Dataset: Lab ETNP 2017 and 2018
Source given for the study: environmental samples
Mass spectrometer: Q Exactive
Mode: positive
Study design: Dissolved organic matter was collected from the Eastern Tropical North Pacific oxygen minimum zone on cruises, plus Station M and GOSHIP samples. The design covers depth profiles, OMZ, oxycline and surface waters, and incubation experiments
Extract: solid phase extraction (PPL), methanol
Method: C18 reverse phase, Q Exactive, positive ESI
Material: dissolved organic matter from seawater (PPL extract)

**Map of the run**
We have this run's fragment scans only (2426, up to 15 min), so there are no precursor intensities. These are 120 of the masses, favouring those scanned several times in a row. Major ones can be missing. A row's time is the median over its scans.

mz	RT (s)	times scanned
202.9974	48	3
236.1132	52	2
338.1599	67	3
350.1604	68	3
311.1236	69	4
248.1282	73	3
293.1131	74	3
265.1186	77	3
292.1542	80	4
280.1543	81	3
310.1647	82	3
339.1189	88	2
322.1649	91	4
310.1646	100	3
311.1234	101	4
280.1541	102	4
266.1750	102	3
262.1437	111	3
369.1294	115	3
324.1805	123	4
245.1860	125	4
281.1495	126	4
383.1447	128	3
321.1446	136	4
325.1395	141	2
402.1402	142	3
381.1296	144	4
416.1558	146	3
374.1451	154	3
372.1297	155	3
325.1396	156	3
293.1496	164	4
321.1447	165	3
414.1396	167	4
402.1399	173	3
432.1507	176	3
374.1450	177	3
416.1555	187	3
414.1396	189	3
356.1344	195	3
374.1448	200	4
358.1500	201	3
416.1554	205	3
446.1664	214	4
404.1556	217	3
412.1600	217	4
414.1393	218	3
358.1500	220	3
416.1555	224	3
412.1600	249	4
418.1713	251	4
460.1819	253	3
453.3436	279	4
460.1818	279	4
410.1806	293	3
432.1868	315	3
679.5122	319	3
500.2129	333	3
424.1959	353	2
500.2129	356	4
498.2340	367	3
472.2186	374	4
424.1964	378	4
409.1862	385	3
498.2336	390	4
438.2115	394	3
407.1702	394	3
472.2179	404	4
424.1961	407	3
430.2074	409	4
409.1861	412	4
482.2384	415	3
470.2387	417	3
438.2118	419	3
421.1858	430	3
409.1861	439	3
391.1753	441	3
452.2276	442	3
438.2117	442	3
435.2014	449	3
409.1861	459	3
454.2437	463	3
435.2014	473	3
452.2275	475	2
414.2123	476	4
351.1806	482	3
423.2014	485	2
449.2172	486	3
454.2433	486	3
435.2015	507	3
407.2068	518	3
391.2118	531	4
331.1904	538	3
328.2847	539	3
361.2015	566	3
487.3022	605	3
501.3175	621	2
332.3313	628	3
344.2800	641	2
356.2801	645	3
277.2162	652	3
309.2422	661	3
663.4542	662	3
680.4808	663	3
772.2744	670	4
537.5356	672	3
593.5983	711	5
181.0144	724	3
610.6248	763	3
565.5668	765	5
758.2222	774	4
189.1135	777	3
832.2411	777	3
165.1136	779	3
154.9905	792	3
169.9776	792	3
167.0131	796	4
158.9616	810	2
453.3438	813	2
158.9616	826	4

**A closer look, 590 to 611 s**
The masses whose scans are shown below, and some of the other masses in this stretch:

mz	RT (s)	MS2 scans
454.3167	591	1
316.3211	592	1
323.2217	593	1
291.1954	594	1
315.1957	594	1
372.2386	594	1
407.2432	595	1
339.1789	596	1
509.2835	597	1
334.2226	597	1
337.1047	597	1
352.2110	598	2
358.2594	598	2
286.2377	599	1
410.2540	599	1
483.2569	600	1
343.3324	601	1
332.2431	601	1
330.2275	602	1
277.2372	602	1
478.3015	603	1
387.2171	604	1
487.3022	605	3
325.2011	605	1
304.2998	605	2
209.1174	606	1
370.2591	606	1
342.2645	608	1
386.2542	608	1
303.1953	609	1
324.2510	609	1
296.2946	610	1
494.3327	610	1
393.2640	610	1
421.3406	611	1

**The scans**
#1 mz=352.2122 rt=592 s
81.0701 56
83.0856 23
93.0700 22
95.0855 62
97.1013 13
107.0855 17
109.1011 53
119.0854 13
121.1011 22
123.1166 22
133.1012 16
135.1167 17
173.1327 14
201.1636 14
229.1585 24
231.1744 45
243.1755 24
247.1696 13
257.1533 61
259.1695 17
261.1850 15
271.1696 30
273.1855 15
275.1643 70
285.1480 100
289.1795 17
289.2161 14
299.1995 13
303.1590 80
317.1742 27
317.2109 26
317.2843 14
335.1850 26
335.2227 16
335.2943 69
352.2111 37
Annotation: Peaks explained: 303.1590 C18H23O4+, 285.1480 C18H21O3+, 275.1643 C17H23O3+. Likely formula C19H26O5 ([M+NH4]+, ion C19H30NO5+). Estimated probability 0.96.

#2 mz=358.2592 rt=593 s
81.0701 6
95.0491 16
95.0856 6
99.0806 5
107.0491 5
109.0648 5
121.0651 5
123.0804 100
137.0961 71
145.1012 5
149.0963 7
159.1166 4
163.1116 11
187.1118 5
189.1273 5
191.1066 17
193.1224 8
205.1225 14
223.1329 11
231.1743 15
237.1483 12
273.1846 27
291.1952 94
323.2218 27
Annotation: Assigned product ions: 323.2218 C19H31O4+, 291.1952 C18H27O3+, 273.1846 C18H25O2+, 191.1066 C12H15O2+, 137.0961 C9H13O+, 123.0804 C8H11O+. Likely formula C19H32O5 ([M+NH4]+, ion C19H36NO5+). Estimated probability 0.99.

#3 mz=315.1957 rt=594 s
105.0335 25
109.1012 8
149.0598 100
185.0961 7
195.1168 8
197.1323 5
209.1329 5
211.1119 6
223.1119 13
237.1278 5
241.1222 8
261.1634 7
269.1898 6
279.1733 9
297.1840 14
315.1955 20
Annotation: Fragment formulas: 297.1840 C20H25O2+, 279.1733 C20H23O+, 241.1222 C16H17O2+, 149.0598 C9H9O2+, 109.1012 C8H13+, 105.0335 C7H5O+. Ion formula C20H27O3+; adduct and structure open. Estimated probability 1.00.

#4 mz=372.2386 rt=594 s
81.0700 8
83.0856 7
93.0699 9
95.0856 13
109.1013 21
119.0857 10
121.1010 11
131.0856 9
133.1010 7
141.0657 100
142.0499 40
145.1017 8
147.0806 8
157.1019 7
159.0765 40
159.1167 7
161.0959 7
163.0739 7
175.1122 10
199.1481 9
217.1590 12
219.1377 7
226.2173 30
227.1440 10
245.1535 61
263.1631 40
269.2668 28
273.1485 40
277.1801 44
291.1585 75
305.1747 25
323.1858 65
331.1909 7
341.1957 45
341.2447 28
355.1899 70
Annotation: Precursor loses CH5N to 341.1957. Peaks explained: 323.1858 C18H27O5+, 291.1585 C17H23O4+, 245.1535 C16H21O2+. Ion formula C19H34NO6+; adduct and structure open. Estimated probability 0.99.

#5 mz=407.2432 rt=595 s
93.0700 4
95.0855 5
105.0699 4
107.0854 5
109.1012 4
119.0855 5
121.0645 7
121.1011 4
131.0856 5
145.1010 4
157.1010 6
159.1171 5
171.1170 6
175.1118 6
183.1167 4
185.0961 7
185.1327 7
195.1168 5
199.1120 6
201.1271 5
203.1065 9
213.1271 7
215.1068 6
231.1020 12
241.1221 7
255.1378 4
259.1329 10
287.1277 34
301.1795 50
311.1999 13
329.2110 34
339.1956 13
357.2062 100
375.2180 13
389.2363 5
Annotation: Assigned ions: 357.2062 C22H29O4+, 301.1795 C19H25O3+. Likely formula C23H34O6 ([M+H]+, ion C23H35O6+). Estimated probability 0.90.

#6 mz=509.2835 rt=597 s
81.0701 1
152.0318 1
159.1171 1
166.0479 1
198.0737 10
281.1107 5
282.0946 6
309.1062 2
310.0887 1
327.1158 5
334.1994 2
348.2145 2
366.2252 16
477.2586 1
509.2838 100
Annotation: Assigned product ions: 366.2252 C18H33NNaO5+, 282.0946 C11H17NNaO6+, 198.0737 C7H13NNaO4+. Ion formula probably C24H42N2NaO8+. Estimated probability 0.55.

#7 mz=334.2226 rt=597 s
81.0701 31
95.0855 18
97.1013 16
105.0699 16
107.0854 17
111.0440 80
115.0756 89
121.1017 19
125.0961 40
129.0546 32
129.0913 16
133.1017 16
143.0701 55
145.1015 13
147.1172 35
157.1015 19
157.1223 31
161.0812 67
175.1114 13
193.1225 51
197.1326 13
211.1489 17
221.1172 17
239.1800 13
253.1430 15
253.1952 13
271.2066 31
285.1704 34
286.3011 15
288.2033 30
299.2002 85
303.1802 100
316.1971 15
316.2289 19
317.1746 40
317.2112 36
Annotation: Likely formula C16H28O6 ([M+NH4]+, ion C16H32NO6+). Estimated probability 0.95.

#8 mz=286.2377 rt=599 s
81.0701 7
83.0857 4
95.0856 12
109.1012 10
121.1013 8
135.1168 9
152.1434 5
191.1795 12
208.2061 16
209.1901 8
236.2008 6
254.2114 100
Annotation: Fragment formulas: 254.2114 C15H28NO2+, 208.2061 C14H26N+. Likely formula C16H31NO3 ([M+H]+, ion C16H32NO3+). Estimated probability 0.99.

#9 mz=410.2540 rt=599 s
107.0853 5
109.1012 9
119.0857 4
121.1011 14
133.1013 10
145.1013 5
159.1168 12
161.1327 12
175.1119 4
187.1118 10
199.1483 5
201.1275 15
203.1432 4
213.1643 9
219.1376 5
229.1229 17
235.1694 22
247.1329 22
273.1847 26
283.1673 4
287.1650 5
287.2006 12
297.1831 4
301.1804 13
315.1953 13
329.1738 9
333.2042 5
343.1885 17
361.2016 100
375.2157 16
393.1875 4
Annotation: Assigned product ions: 361.2016 C21H29O5+, 273.1847 C18H25O2+, 247.1329 C15H19O3+. Likely formula C22H32O6 ([M+NH4]+, ion C22H36NO6+). Estimated probability 0.98.

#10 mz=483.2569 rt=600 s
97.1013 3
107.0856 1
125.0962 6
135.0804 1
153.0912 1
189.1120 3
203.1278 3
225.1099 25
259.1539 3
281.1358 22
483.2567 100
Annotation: Fragments: 281.1358 C13H22NaO5+, 259.1539 C13H23O5+, 225.1099 C10H18NaO4+, 125.0962 C8H13O+. Likely formula C23H40O9 ([M+Na]+, ion C23H40NaO9+). Estimated probability 0.99. Class: Glycerolipids.

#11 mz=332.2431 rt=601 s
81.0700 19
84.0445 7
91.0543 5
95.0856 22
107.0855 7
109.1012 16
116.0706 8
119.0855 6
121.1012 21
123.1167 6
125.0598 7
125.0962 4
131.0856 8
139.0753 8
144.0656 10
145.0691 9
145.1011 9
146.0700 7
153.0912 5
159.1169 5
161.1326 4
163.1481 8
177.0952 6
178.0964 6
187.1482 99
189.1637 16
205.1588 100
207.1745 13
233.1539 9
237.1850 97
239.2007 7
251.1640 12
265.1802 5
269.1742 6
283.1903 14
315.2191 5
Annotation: Assigned product ions: 237.1850 C15H25O2+, 205.1588 C14H21O+, 187.1482 C14H19+, 121.1012 C9H13+, 95.0856 C7H11+, 81.0700 C6H9+. Ion formula C17H34NO5+; adduct and structure open. Estimated probability 1.00.

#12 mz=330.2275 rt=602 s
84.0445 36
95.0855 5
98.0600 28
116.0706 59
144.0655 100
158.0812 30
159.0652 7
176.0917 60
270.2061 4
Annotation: Peaks explained: 176.0917 C7H14NO4+, 144.0655 C6H10NO3+, 116.0706 C5H10NO2+. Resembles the [M+H]+ spectrum of aminoadipic-acid-C10:0 (CCCCCCCCCC(=O)NC(CCCC(=O)O)C(=O)O, m/z 316.2118); the precursor differs by +CH2. Formula C17H31NO5, [M+H]+. Probably one more CH2 (methylated form or homolog); the site is not known. The formula is firmer than the structure.

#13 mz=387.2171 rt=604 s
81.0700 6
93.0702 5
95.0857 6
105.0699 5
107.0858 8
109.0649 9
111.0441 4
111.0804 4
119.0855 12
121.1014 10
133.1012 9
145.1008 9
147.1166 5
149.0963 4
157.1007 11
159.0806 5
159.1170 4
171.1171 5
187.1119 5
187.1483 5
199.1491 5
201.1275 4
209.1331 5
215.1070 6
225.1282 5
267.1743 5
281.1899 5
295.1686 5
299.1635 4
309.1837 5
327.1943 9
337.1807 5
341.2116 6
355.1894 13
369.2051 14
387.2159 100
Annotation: Fragment formulas: 369.2051 C23H29O4+, 355.1894 C22H27O4+, 119.0855 C9H11+. Ion formula C23H31O5+; adduct and structure open. Estimated probability 0.99.

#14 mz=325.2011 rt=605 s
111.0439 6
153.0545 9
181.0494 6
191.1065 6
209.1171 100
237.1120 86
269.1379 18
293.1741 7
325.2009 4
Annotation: Fragment formulas: 269.1379 C14H21O5+, 237.1120 C13H17O4+, 209.1171 C12H17O3+. Ion formula probably C18H29O5+. Estimated probability 0.84.

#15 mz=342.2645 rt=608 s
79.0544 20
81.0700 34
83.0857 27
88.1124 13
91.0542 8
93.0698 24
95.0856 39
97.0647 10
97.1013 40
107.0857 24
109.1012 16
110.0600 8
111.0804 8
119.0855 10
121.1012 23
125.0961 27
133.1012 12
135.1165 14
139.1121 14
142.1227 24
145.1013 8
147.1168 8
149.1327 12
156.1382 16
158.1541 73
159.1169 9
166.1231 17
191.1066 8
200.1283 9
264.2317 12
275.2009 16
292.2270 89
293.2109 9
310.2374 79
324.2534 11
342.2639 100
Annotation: Ion formula C19H36NO4+; adduct and structure open. Estimated probability 0.99.

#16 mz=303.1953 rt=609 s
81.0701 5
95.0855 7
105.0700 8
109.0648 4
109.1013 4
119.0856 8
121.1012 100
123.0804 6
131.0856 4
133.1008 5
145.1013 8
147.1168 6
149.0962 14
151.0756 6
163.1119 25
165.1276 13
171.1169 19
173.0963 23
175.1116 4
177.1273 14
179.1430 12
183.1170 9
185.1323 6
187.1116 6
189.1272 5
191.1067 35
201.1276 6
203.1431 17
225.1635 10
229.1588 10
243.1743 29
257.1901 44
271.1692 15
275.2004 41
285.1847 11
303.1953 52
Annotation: Fragments: 275.2004 C18H27O2+, 257.1901 C18H25O+, 243.1743 C17H23O+, 191.1067 C12H15O2+, 163.1119 C11H15O+, 121.1012 C9H13+. Ion formula C19H27O3+; adduct and structure open. Estimated probability 0.99.

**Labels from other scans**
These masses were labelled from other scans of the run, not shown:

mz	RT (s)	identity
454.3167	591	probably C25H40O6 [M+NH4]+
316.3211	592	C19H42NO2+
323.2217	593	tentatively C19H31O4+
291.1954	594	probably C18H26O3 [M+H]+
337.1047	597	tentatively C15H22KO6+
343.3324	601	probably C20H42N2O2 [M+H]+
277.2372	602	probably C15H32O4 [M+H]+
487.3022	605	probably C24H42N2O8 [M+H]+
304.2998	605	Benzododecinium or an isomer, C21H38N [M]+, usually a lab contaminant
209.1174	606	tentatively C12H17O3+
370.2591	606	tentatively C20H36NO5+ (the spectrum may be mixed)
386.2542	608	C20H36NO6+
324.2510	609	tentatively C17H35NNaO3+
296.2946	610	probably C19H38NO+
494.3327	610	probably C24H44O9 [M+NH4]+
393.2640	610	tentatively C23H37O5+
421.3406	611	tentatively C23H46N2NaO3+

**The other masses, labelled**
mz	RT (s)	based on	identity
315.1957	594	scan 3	C20H27O3+
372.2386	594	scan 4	C19H34NO6+
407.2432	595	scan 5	probably C23H34O6 [M+H]+
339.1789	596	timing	probably [M+Na]+ of the molecule that gives 334.2226 (C16H28O6)
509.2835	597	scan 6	tentatively C24H42N2NaO8+
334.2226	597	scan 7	probably C16H28O6 [M+NH4]+
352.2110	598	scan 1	probably C19H26O5 [M+NH4]+
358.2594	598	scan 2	probably C19H32O5 [M+NH4]+
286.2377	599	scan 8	probably C16H31NO3 [M+H]+
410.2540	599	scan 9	probably C22H32O6 [M+NH4]+
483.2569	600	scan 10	probably C23H40O9 [M+Na]+
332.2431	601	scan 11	C17H34NO5+
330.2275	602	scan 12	probably C17H31NO5 [M+H]+
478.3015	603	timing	probably [M+NH4]+ of the molecule that gives 483.2569 (C23H40O9)
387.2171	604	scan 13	C23H31O5+
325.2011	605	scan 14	tentatively C18H29O5+
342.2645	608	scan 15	C19H36NO4+
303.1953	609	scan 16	C19H27O3+

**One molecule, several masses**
- At 597 s, 2 masses probably come from one molecule, C16H28O6: 334.2226 [M+NH4]+ and 339.1789 [M+Na]+.
- At 600 s, 2 masses probably come from one molecule, C23H40O9: 483.2569 [M+Na]+ and 478.3015 [M+NH4]+.